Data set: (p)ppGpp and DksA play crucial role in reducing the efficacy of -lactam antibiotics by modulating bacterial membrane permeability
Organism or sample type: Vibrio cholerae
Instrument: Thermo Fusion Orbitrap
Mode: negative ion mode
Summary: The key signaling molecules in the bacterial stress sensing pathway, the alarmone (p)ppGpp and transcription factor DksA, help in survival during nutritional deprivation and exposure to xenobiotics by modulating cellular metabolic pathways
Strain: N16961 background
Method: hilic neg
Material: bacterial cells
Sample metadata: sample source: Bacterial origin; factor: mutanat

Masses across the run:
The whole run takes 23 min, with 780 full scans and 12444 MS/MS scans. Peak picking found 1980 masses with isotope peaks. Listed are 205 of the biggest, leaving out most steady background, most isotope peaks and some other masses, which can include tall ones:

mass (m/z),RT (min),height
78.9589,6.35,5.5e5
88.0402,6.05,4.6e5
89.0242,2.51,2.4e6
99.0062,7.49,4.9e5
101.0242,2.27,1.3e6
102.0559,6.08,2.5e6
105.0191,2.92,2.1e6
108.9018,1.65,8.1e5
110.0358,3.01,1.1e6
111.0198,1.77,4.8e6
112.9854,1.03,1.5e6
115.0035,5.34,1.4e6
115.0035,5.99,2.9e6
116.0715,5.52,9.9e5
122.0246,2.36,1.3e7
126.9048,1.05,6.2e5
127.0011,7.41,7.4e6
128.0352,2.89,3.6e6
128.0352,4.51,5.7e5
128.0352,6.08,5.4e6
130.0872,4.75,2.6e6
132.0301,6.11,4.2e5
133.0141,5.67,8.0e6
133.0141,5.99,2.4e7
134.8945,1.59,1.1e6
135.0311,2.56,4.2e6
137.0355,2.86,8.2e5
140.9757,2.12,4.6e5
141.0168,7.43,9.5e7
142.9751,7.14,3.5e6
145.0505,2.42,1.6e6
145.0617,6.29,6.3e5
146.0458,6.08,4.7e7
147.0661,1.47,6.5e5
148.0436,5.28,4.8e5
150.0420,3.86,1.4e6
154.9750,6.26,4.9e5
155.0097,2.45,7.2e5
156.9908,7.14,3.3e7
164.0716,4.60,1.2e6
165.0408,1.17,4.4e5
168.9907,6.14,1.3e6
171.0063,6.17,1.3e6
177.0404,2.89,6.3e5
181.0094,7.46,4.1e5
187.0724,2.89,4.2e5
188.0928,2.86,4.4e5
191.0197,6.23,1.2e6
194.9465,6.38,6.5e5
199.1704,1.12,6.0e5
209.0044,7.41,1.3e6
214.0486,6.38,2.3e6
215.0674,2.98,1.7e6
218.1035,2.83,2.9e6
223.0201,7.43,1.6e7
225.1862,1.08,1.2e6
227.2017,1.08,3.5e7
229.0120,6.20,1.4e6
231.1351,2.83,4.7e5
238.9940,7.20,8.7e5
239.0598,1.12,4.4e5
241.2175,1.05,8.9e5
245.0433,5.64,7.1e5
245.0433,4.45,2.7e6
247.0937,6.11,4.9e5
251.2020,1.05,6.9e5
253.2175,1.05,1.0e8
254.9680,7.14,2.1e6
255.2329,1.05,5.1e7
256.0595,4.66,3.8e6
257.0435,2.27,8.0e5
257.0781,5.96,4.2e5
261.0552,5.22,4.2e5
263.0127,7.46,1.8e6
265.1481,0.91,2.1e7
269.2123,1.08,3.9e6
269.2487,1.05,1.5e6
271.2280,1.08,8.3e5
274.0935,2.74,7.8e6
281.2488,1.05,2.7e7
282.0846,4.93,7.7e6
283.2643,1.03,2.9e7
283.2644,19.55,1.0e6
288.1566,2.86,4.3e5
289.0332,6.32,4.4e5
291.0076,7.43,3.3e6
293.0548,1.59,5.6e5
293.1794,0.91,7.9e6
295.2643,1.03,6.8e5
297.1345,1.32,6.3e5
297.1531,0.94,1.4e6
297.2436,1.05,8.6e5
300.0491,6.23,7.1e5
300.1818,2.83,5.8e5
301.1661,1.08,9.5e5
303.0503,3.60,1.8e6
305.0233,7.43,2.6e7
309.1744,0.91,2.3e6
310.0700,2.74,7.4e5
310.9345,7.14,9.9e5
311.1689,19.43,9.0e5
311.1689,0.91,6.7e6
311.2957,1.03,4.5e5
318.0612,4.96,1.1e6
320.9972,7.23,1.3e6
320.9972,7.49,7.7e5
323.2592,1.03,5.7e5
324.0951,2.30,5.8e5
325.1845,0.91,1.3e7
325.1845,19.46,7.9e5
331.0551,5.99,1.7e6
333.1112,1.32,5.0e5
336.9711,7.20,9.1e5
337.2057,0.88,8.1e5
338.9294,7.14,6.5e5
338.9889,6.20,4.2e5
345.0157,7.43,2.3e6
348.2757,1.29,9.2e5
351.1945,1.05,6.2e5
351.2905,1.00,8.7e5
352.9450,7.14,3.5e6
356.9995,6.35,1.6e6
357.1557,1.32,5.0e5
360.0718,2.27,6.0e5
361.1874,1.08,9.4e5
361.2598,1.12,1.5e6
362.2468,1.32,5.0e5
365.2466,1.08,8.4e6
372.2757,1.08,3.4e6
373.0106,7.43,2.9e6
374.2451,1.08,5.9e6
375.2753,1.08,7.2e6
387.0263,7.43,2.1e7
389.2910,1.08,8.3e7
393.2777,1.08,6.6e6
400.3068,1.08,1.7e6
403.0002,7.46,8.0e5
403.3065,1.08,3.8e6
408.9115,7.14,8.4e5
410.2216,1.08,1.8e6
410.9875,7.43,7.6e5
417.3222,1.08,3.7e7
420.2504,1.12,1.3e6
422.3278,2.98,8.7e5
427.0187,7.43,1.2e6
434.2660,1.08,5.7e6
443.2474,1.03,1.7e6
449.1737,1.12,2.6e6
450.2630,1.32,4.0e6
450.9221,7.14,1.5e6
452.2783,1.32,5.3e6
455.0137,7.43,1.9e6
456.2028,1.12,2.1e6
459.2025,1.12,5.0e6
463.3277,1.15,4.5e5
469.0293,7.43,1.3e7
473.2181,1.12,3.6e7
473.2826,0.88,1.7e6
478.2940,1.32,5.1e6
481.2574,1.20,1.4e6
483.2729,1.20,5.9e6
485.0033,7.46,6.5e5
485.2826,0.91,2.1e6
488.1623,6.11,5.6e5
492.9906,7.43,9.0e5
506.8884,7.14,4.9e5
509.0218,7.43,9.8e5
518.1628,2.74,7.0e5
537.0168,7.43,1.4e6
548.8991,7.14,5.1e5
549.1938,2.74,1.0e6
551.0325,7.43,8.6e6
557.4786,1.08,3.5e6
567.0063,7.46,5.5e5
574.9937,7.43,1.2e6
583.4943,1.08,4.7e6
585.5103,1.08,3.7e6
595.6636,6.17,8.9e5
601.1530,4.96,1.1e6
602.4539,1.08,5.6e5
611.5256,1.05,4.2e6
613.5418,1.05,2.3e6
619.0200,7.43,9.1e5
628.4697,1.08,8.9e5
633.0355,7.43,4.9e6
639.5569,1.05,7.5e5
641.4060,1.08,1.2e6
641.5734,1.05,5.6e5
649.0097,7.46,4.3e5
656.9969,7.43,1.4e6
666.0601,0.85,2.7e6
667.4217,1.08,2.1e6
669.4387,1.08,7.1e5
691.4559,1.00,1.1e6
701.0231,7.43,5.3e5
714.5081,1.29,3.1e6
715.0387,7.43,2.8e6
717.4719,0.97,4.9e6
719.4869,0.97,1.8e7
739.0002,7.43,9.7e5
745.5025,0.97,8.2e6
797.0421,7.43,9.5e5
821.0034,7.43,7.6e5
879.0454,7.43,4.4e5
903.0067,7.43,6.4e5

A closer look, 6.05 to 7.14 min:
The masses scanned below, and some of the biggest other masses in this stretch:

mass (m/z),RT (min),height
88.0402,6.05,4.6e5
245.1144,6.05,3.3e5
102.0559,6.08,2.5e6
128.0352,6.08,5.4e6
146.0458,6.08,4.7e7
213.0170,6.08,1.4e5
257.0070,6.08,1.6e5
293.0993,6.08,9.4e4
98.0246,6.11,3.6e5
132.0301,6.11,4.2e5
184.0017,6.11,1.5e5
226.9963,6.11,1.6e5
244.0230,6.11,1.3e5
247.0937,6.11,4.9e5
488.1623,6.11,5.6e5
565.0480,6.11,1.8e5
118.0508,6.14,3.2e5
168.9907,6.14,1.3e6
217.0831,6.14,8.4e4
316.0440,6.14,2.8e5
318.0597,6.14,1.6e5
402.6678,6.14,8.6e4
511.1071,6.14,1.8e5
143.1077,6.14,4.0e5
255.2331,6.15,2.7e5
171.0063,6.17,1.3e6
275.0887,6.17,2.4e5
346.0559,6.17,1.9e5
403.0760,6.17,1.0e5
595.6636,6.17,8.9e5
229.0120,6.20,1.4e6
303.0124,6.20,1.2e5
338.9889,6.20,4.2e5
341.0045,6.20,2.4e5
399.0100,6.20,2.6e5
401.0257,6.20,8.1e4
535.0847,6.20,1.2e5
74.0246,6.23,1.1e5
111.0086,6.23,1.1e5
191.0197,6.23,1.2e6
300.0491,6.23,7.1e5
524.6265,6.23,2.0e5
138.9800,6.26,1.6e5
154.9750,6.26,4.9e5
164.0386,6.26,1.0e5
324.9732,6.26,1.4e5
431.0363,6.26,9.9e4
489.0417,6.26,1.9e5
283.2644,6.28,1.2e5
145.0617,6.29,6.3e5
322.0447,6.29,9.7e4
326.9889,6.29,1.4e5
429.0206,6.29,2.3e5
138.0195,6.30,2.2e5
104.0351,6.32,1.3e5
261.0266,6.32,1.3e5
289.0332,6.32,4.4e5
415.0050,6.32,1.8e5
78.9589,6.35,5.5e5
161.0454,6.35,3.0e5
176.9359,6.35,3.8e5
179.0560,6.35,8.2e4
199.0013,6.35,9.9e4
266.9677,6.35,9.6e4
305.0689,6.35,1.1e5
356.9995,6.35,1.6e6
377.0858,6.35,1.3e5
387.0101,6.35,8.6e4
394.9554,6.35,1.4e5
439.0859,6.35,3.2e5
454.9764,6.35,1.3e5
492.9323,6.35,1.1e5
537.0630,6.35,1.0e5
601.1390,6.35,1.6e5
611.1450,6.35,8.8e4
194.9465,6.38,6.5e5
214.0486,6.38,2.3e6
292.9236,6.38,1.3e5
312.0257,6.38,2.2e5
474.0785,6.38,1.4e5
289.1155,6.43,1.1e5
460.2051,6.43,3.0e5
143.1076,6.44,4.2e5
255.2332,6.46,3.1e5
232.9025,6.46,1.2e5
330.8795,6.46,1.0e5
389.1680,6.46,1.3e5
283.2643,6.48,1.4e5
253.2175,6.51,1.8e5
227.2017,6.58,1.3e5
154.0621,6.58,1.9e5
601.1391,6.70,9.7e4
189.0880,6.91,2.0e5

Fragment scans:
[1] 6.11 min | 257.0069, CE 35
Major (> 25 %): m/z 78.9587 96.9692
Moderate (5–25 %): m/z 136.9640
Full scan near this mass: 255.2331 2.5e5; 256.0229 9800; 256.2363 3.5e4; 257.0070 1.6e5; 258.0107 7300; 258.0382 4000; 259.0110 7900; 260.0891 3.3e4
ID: The ion is C6H10O9P-.
Peaks:
  136.9640 = C2H2O5P-
  96.9692 = H2O4P-
  78.9587 = O3P-

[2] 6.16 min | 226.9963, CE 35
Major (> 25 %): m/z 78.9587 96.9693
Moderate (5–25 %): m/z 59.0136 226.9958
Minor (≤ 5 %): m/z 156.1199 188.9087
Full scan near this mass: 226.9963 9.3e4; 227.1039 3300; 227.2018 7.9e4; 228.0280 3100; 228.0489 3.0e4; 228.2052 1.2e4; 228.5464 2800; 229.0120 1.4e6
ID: Likely formula C5H9O8P ([M-H]-, ion C5H8O8P-).
Peaks:
  226.9958 = C5H8O8P- precursor
  96.9693 = H2O4P-
  78.9587 = O3P-
  59.0136 = C2H3O2-

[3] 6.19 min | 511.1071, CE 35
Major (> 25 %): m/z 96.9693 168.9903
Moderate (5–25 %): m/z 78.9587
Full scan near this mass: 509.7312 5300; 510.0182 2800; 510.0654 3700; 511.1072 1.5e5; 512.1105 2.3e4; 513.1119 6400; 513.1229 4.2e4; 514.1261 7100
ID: Likely formula C15H29O17P ([M-H]-, ion C15H28O17P-).
Peaks:
  168.9903 = C3H6O6P-
  96.9693 = H2O4P-
  78.9587 = O3P-

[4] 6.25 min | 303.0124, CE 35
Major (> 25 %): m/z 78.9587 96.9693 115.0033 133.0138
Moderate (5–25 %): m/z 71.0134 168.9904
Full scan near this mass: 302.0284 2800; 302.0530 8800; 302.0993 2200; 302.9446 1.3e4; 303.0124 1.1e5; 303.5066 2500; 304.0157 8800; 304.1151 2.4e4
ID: The ion is C7H12O11P-.
Peaks:
  168.9904 = C3H6O6P-
  133.0138 = C4H5O5-
  115.0033 = C4H3O4-
  96.9693 = H2O4P-
  78.9587 = O3P-
  71.0134 = C3H3O2-

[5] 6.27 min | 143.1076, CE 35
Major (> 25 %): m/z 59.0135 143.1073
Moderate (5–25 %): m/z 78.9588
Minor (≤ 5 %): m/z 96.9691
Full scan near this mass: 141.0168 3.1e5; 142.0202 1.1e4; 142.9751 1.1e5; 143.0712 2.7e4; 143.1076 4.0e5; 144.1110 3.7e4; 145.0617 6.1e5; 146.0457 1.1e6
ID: Likely formula C8H16O2 ([M-H]-, ion C8H15O2-). This scan alone may not settle the call.
Peaks:
  143.1073 = C8H15O2- precursor
  59.0135 = C2H3O2- (loss of C6H12)
Ranked candidates for C8H16O2 [M-H]-:
  octanoate, CCCCCCCC(=O)O 25%
  Hexyl acetate, CCCCCCOC(C)=O 5%
  none of these 70%

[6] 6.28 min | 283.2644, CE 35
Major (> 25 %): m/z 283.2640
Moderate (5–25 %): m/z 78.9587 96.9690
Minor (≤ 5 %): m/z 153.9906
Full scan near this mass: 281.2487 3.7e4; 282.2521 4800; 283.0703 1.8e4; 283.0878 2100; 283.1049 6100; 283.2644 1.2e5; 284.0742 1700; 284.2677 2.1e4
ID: Ion formula probably C18H35O2-.

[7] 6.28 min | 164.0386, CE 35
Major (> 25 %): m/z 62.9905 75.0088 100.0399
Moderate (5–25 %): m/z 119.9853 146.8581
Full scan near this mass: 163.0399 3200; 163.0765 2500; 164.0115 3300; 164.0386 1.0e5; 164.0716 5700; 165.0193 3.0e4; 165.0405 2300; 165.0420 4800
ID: Likely formula C5H11NO3S ([M-H]-, ion C5H10NO3S-).
Peaks:
  100.0399 = C4H6NO2- (loss of CH4OS)
  75.0088 = C2H3O3- (loss of C3H7NS)
  62.9905 = CH3OS-
Ranked candidates for C5H11NO3S [M-H]-:
  Methionine sulfoxide, C[S+]([O-])CCC(N)C(=O)O 32%
  hydroxy-methionine, NC(CCSCO)C(=O)O 11%
  none of these 57%

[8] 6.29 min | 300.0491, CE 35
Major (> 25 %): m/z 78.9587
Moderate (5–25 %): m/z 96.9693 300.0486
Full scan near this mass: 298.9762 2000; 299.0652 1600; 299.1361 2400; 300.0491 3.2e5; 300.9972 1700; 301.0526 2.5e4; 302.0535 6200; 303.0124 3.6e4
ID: [M-H]- of C8H16NO9P; best candidate, uncertain: N-Acetyl-D-Glucosamine 6-Phosphate, CC(=O)NC1C(O)OC(COP(=O)(O)O)C(O)C1O. Likely class: Organooxygen compounds.
Peaks:
  300.0486 = C8H15NO9P- precursor
  96.9693 = H2O4P-
  78.9587 = O3P-
Ranked candidates for C8H16NO9P [M-H]-:
  N-Acetyl-D-Glucosamine 6-Phosphate, CC(=O)NC1C(O)OC(COP(=O)(O)O)C(O)C1O 60%
  CC(=O)NC(C=O)C(O)C(O)C(O)COP(=O)(O)O 7%
  none of these 33%

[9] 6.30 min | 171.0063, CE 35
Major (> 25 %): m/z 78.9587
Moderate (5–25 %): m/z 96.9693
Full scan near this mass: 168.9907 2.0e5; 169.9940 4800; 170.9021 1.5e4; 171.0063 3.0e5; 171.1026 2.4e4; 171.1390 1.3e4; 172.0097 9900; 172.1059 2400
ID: [M-H]- of C3H9O6P; best candidate, uncertain: Glycerol 3-phosphate, O=P(O)(O)OCC(O)CO.
Peaks:
  96.9693 = H2O4P- (loss of C3H6O2)
  78.9587 = O3P- (loss of C3H8O3)
Ranked candidates for C3H9O6P [M-H]-:
  Glycerol 3-phosphate, O=P(O)(O)OCC(O)CO 53%
  Glycerol 2-phosphate, O=P(O)(O)OC(CO)CO 23%
  none of these 24%

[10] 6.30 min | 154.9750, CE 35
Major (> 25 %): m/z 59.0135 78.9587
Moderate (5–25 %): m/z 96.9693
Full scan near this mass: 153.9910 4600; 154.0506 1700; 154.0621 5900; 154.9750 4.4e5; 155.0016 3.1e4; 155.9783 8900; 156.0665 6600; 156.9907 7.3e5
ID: [M-H]- of C2H5O6P; best candidate, uncertain: 2-Phosphoglycolic Acid, O=C(O)COP(=O)(O)O.
Peaks:
  96.9693 = H2O4P- (loss of C2H2O2)
  78.9587 = O3P- (loss of C2H4O3)
  59.0135 = C2H3O2- (loss of HO4P)
Ranked candidates for C2H5O6P [M-H]-:
  2-Phosphoglycolic Acid, O=C(O)COP(=O)(O)O 70%
  none of these 30%

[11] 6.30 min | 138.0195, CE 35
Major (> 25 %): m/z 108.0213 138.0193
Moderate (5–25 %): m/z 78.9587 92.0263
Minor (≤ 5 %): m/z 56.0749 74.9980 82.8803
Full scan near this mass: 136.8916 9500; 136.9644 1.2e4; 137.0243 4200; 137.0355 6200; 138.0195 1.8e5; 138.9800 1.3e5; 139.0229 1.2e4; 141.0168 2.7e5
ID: Likely formula C6H5NO3 ([M-H]-, ion C6H4NO3-).

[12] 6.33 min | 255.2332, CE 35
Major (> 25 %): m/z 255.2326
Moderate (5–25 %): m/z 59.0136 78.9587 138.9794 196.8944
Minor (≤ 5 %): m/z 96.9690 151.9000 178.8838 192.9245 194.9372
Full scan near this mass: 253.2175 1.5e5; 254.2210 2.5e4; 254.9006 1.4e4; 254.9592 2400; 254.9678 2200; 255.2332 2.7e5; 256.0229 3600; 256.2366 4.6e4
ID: Ion formula probably C16H31O2-.

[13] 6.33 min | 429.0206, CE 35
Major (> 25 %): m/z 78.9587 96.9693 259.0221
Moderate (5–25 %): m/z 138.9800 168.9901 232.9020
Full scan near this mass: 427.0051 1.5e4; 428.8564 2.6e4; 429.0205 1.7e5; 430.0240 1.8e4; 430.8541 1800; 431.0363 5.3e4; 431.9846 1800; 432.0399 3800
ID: Likely formula C9H20O15P2 ([M-H]-, ion C9H19O15P2-). Likely class: Organooxygen compounds.
Peaks:
  259.0221 = C6H12O9P-
  168.9901 = C3H6O6P-
  138.9800 = C2H4O5P-
  96.9693 = H2O4P-
  78.9587 = O3P-
Ranked candidates for C9H20O15P2 [M-H]-:
  O=C(C(O)C(O)C(O)COP(=O)(O)O)C(O)C(O)C(O)COP(=O)(O)O (in silico) 23%
  none of these 77%

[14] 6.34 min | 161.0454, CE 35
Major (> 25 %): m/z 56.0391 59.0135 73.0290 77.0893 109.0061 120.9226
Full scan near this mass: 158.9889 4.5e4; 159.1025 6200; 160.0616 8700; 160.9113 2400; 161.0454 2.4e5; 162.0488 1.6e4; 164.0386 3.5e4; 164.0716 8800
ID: The ion is C6H9O5-. Some main peaks are unassigned, so the spectrum may be mixed.

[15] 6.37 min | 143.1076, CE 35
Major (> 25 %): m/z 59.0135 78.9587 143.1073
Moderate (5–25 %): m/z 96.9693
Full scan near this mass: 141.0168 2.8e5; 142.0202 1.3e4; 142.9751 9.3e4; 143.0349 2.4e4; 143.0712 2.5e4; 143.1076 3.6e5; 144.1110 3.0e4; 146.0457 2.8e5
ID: Likely formula C8H16O2 ([M-H]-, ion C8H15O2-). This scan alone may not settle the call.
Peaks:
  143.1073 = C8H15O2- precursor
  59.0135 = C2H3O2- (loss of C6H12)
Ranked candidates for C8H16O2 [M-H]-:
  octanoate, CCCCCCCC(=O)O 25%
  Hexyl acetate, CCCCCCOC(C)=O 5%
  none of these 70%

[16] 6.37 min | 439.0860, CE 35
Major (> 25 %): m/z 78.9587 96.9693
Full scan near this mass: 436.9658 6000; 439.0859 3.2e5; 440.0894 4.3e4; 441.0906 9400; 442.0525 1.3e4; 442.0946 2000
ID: Likely formula C12H25O15P ([M-H]-, ion C12H24O15P-).
Peaks:
  96.9693 = H2O4P-
  78.9587 = O3P-
Ranked candidates for C12H25O15P [M-H]-:
  O=P(O)(O)OC(O)C(O)C(O)C(O)C(O)COC1OC(CO)C(O)C(O)C1O (in silico) 7%
  O=P(O)(O)OCC(O)C(O)C(O)C(O)C(O)OCC1OC(O)C(O)C(O)C1O (in silico) 3%
  none of these 90%

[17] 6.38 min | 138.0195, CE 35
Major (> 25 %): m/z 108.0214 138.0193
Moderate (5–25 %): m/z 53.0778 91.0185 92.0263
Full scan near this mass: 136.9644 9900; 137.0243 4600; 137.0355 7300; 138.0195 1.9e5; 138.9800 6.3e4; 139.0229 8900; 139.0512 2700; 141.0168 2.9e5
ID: Likely formula C6H5NO3 ([M-H]-, ion C6H4NO3-).

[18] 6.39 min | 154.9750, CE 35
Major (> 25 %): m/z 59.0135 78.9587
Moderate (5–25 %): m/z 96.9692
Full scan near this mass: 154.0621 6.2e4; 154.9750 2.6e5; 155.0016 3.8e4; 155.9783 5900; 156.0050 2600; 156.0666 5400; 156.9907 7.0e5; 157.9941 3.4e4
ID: [M-H]- of C2H5O6P; best candidate, uncertain: 2-Phosphoglycolic Acid, O=C(O)COP(=O)(O)O.
Peaks:
  96.9692 = H2O4P- (loss of C2H2O2)
  78.9587 = O3P- (loss of C2H4O3)
  59.0135 = C2H3O2- (loss of HO4P)
Ranked candidates for C2H5O6P [M-H]-:
  2-Phosphoglycolic Acid, O=C(O)COP(=O)(O)O 70%
  none of these 30%

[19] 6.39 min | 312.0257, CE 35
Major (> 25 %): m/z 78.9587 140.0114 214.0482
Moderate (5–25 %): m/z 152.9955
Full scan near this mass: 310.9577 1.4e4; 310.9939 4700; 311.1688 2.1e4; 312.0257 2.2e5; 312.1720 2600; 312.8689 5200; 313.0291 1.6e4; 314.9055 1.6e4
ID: The ion is best explained as C5H16NO10P2-.
Peaks:
  214.0482 = C5H13NO6P- (loss of H3PO4)
  152.9955 = C3H6O5P-
  140.0114 = C2H7NO4P-
  78.9587 = O3P-

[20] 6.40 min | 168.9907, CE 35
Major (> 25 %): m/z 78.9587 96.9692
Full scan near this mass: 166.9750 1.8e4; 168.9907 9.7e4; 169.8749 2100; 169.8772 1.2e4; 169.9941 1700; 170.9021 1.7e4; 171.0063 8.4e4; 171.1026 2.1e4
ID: Tentatively Dihydroxyacetone phosphate, O=C(CO)COP(=O)(O)O or a related isomer (C3H7O6P, [M-H]-).
Peaks:
  96.9692 = H2O4P- (loss of C3H4O2)
  78.9587 = O3P- (loss of C3H6O3)
Ranked candidates for C3H7O6P [M-H]-:
  Dihydroxyacetone phosphate, O=C(CO)COP(=O)(O)O 47%
  Glyceraldehyde 3-phosphate, O=CC(O)COP(=O)(O)O 20%
  none of these 33%

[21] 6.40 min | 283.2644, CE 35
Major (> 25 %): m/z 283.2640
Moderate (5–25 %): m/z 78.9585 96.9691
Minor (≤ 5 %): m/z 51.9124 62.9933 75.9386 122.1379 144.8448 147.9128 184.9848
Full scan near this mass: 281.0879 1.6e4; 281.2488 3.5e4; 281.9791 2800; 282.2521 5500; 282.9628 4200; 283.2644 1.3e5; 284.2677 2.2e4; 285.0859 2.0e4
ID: Ion formula probably C18H35O2-.

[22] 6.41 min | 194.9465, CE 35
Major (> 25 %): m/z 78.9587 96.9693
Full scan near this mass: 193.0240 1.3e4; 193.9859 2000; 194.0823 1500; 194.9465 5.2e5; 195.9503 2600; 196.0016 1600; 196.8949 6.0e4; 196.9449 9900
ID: Reads as inorganic or metal-containing ion.

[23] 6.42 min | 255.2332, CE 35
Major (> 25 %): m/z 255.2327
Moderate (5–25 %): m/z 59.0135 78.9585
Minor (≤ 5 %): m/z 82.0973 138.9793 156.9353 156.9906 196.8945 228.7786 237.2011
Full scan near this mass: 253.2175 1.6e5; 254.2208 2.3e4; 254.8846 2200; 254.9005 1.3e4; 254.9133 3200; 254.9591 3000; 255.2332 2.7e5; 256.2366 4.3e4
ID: Ion formula probably C16H31O2-.
Peaks:
  255.2327 = C16H31O2- precursor
  59.0135 = C2H3O2-

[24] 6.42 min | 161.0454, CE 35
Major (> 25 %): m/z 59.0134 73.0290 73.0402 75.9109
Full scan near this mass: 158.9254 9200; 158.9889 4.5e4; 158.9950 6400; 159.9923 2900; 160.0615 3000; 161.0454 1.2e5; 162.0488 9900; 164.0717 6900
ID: The ion is C6H9O5-.
Peaks:
  73.0290 = C3H5O2- (loss of C3H4O3)
  59.0134 = C2H3O2-

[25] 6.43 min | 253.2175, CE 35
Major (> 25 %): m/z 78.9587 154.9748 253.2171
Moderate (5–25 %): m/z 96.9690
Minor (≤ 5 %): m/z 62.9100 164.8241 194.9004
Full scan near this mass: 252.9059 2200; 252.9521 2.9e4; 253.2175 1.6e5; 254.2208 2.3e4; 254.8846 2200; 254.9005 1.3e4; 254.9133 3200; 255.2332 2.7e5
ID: Ion formula probably C16H29O2-. Some main peaks are unassigned, so the spectrum may be mixed.

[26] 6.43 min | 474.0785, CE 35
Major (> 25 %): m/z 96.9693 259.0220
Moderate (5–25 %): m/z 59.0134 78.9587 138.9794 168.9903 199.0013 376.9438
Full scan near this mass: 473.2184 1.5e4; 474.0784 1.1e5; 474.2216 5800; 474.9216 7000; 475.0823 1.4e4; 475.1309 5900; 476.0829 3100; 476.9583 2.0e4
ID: The ion is best explained as C11H26NO15P2-.
Peaks:
  259.0220 = C6H12O9P-
  199.0013 = C4H8O7P-
  168.9903 = C3H6O6P-
  138.9794 = C2H4O5P-
  96.9693 = H2O4P-
  78.9587 = O3P-
  59.0134 = C2H3O2-

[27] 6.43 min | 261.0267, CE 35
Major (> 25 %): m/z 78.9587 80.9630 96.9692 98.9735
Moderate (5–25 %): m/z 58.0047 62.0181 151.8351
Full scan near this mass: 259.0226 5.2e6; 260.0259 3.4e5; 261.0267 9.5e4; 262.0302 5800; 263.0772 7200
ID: Reads as inorganic or metal-containing ion.

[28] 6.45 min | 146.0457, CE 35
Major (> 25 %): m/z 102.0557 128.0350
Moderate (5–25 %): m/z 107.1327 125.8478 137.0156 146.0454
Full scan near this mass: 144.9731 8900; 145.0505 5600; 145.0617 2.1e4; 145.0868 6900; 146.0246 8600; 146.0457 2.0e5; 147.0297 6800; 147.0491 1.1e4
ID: Tentatively glutamic acid, NC(CCC(=O)O)C(=O)O or a related isomer (C5H9NO4, [M-H]-). Likely class: Carboxylic acids and derivatives.
Peaks:
  146.0454 = C5H8NO4- precursor
  128.0350 = C5H6NO3- (loss of H2O)
  102.0557 = C4H8NO2- (loss of CO2)
Ranked candidates for C5H9NO4 [M-H]-:
  glutamic acid, NC(CCC(=O)O)C(=O)O 32%
  threo-beta-Methylaspartic acid, CC(C(=O)O)C(N)C(=O)O 4%
  none of these 64%

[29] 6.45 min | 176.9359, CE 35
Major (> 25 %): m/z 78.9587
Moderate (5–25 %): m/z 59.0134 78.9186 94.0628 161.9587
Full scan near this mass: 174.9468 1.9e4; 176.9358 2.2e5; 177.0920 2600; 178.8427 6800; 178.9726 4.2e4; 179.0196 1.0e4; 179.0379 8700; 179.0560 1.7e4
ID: Precursor loses H3PO4 to 78.9587. No confident formula. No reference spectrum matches.

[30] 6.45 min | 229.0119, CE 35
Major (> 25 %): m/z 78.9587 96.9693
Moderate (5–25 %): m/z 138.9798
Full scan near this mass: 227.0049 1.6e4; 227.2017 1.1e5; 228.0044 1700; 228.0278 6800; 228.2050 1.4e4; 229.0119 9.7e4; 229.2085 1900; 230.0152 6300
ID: [M-H]- of C5H11O8P; best candidate, uncertain: Ribose-5-phosphate, O=CC(O)C(O)C(O)COP(=O)(O)O.
Peaks:
  138.9798 = C2H4O5P- (loss of C3H6O3)
  96.9693 = H2O4P-
  78.9587 = O3P-
Ranked candidates for C5H11O8P [M-H]-:
  Ribose-5-phosphate, O=CC(O)C(O)C(O)COP(=O)(O)O 59%
  Ribose 5-phosphate, O=P(O)(O)OCC1OC(O)C(O)C1O 8%
  none of these 33%

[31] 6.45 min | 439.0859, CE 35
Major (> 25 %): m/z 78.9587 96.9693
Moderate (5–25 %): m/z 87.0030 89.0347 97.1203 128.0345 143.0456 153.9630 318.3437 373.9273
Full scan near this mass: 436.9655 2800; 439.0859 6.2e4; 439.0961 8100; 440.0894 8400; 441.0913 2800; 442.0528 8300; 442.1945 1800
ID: Ion formula probably C12H24O15P-. This scan alone may not settle the call.
Peaks:
  96.9693 = H2O4P-
  78.9587 = O3P-
Ranked candidates for C11H23O13P [M+HCOO]-:
  O=P(O)(O)OC1C(CO)OC(OC(CO)C(O)C(O)CO)C(O)C1O 6%
  O=P(O)(O)OCC(OC1OC(CO)C(O)C(O)C1O)C(O)C(O)CO 4%
  none of these 90%

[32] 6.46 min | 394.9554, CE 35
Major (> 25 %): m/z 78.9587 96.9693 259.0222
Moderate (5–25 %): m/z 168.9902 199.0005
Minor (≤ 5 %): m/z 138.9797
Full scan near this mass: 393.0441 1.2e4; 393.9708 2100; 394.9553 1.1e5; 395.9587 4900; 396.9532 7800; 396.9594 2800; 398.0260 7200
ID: Reads as inorganic or metal-containing ion.

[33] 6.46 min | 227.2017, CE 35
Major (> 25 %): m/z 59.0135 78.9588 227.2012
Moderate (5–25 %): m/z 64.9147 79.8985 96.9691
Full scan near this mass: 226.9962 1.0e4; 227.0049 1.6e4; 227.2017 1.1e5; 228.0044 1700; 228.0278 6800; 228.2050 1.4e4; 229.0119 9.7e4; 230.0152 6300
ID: The ion is C14H27O2-.

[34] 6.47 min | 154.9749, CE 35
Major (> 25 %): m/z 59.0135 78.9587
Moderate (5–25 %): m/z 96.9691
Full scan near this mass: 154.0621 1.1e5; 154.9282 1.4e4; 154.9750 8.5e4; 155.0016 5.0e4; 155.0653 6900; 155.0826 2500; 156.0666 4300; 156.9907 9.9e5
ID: [M-H]- of C2H5O6P; best candidate, uncertain: 2-Phosphoglycolic Acid, O=C(O)COP(=O)(O)O.
Peaks:
  96.9691 = H2O4P- (loss of C2H2O2)
  78.9587 = O3P- (loss of C2H4O3)
  59.0135 = C2H3O2- (loss of HO4P)
Ranked candidates for C2H5O6P [M-H]-:
  2-Phosphoglycolic Acid, O=C(O)COP(=O)(O)O 70%
  none of these 30%

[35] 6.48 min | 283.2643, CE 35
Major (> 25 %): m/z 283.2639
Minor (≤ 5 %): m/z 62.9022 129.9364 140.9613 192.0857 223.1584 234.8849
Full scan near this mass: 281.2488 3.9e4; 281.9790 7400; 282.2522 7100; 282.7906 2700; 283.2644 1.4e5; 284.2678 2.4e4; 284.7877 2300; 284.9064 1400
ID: Ion formula probably C18H35O2-.

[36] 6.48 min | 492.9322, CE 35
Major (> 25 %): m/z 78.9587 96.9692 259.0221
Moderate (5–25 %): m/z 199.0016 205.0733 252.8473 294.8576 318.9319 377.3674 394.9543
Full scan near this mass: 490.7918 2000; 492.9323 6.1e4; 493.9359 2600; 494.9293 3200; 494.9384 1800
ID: Reads as inorganic or metal-containing ion.

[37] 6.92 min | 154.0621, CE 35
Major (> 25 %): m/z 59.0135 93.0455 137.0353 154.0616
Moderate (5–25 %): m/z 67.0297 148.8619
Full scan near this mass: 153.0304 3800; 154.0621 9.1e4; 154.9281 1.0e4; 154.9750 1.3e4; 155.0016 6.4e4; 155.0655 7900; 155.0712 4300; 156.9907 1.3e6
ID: The ion is C6H8N3O2-. Likely class: Carboxylic acids and derivatives.
Peaks:
  154.0616 = C6H8N3O2- precursor
  137.0353 = C6H5N2O2- (loss of NH3)
  93.0455 = C5H5N2- (loss of CH3NO2)
  67.0297 = C3H3N2- (loss of C3H5NO2)
  59.0135 = C2H3O2- (loss of C4H5N3)

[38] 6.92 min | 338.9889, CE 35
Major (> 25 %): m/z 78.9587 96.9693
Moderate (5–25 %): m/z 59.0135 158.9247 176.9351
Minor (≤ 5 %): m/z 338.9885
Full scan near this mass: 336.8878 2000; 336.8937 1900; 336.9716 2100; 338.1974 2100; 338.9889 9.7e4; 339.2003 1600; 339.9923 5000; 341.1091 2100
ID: This mass peaks at the same time as that of scan 20, and the two masses fit one molecule, C3H7O6P, as [M-H]- there and [2M-H]- here. So this ion is probably C6H13O12P2-.
Peaks:
  338.9885 = C6H13O12P2- precursor
  96.9693 = H2O4P-
  78.9587 = O3P-
  59.0135 = C2H3O2-

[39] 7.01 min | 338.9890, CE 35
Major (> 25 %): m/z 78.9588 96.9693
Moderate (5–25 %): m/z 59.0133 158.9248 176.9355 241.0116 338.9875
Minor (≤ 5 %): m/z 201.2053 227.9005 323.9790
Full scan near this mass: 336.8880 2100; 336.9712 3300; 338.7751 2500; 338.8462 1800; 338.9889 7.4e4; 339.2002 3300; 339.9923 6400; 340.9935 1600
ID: This mass peaks at the same time as that of scan 20, and the two masses fit one molecule, C3H7O6P, as [M-H]- there and [2M-H]- here. That would make the ion C6H13O12P2-.
Peaks:
  338.9875 = C6H13O12P2- precursor
  241.0116 = C6H10O8P- (loss of H3PO4)
  96.9693 = H2O4P-
  78.9588 = O3P-
  59.0133 = C2H3O2-

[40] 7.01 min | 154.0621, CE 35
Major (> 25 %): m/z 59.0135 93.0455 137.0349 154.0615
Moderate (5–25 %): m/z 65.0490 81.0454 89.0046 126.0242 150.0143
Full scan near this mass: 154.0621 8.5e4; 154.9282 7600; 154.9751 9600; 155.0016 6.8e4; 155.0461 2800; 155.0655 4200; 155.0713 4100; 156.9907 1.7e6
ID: The ion is C6H8N3O2-. Likely class: Carboxylic acids and derivatives.
Peaks:
  154.0615 = C6H8N3O2- precursor
  137.0349 = C6H5N2O2- (loss of NH3)
  93.0455 = C5H5N2- (loss of CH3NO2)
  81.0454 = C4H5N2- (loss of C2H3NO2)
  59.0135 = C2H3O2- (loss of C4H5N3)

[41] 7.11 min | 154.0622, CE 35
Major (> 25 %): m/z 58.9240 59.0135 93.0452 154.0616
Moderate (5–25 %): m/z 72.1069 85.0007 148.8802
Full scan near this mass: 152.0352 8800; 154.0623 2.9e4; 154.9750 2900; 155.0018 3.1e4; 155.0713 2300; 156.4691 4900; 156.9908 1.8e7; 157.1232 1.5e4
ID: The ion is C6H8N3O2-.
Peaks:
  154.0616 = C6H8N3O2- precursor
  93.0452 = C5H5N2- (loss of CH3NO2)
  59.0135 = C2H3O2- (loss of C4H5N3)

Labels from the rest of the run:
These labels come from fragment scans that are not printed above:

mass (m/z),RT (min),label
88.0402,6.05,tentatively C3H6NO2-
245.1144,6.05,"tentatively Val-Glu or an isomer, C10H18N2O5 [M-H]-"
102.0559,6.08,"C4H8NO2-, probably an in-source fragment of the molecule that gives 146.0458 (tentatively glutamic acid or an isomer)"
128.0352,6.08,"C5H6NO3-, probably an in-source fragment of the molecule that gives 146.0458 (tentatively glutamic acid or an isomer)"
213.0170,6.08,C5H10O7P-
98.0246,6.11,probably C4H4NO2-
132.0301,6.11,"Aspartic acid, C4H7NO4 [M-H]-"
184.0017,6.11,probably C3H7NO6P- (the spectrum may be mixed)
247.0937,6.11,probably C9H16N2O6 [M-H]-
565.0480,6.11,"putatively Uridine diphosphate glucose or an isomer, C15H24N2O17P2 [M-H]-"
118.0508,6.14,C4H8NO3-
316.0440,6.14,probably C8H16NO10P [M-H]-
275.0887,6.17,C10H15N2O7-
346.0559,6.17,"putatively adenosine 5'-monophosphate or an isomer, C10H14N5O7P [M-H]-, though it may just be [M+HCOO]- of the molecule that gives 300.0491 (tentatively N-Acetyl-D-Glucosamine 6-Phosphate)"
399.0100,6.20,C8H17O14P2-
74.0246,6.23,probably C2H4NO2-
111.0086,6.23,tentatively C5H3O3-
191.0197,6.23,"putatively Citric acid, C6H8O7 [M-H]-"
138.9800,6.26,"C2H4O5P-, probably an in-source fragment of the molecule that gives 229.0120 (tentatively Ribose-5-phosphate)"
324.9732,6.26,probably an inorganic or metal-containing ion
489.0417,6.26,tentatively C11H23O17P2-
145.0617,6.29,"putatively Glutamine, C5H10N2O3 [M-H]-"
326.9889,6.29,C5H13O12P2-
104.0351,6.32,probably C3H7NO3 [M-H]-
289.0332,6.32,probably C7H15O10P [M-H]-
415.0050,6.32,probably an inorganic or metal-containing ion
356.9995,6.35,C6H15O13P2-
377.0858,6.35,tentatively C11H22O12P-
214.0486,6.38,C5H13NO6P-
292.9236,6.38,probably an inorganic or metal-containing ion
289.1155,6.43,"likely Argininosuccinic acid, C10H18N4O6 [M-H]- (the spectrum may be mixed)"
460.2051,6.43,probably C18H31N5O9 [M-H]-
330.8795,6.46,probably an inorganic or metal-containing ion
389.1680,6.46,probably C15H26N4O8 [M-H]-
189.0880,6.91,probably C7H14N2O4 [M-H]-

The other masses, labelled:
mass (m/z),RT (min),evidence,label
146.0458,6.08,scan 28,"tentatively glutamic acid or an isomer, C5H9NO4 [M-H]-"
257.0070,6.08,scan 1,C6H10O9P-
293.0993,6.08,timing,probably [2M-H]- of the molecule that gives 146.0458 (tentatively glutamic acid or an isomer)
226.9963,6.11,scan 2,probably C5H9O8P [M-H]-
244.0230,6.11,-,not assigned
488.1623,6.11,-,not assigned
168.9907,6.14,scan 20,"tentatively Dihydroxyacetone phosphate or an isomer, C3H7O6P [M-H]-"
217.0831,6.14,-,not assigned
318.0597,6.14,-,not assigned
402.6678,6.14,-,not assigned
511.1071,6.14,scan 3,probably C15H29O17P [M-H]-
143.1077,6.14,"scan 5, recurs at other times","probably C8H16O2 [M-H]- (perhaps background, or a peak's tail)"
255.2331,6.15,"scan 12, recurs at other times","tentatively C16H31O2- (perhaps background, or a peak's tail)"
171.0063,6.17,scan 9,"tentatively Glycerol 3-phosphate, C3H9O6P [M-H]-"
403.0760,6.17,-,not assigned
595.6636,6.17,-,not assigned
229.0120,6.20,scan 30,"tentatively Ribose-5-phosphate, C5H11O8P [M-H]-"
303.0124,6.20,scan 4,C7H12O11P-
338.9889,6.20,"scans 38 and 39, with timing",probably [2M-H]- of the molecule that gives 168.9907 (tentatively Dihydroxyacetone phosphate or an isomer)
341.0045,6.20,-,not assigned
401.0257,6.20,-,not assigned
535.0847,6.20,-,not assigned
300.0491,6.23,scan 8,"tentatively N-Acetyl-D-Glucosamine 6-Phosphate, C8H16NO9P [M-H]-"
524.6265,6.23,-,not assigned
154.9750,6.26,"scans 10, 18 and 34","tentatively 2-Phosphoglycolic Acid, C2H5O6P [M-H]-"
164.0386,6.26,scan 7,probably C5H11NO3S [M-H]-
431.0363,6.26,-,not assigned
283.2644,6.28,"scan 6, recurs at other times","tentatively C18H35O2- (perhaps background, or a peak's tail)"
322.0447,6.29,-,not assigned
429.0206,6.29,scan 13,probably C9H20O15P2 [M-H]-
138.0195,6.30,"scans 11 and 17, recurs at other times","probably C6H5NO3 [M-H]- (perhaps background, or a peak's tail)"
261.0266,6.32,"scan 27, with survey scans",probably an isotope peak of 259.0226
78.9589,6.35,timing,probably an in-source fragment of the molecule that gives 439.0859 (C12H25O15P)
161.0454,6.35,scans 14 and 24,probably C6H9O5- (the spectrum may be mixed)
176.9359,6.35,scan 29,not assigned
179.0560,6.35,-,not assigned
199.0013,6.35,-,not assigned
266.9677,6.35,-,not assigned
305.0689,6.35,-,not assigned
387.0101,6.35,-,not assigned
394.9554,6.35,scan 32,probably an inorganic or metal-containing ion
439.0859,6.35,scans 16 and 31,probably C12H25O15P [M-H]-
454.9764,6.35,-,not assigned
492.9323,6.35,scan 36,probably an inorganic or metal-containing ion
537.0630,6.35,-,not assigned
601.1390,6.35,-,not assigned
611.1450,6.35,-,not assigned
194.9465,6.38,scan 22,probably an inorganic or metal-containing ion
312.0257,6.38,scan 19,C5H16NO10P2-
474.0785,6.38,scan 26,C11H26NO15P2-
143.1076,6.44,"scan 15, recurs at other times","probably C8H16O2 [M-H]- (perhaps background, or a peak's tail)"
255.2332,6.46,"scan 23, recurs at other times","tentatively C16H31O2- (perhaps background, or a peak's tail)"
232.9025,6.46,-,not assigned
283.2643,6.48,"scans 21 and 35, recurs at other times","tentatively C18H35O2- (perhaps background, or a peak's tail)"
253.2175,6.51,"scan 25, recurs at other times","tentatively C16H29O2- (the spectrum may be mixed) (perhaps background, or a peak's tail)"
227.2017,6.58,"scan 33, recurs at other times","probably C14H27O2- (perhaps background, or a peak's tail)"
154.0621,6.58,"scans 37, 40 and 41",C6H8N3O2-
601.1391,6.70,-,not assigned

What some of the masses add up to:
- At 6.08 min, 4 masses probably come from one molecule, tentatively glutamic acid or an isomer (C5H9NO4): 146.0458 [M-H]-, 293.0993 [2M-H]-, 102.0559 fragment and 128.0352 fragment.
- At 6.14 min, 2 masses probably come from one molecule, tentatively Dihydroxyacetone phosphate or an isomer (C3H7O6P): 168.9907 [M-H]- and 338.9889 [2M-H]-.
- At 6.20 min, 2 masses probably come from one molecule, tentatively Ribose-5-phosphate (C5H11O8P): 229.0120 [M-H]- and 138.9800 fragment.
- At 6.35 min, 2 masses probably come from one molecule, C12H25O15P: 439.0859 [M-H]- and 78.9589 fragment.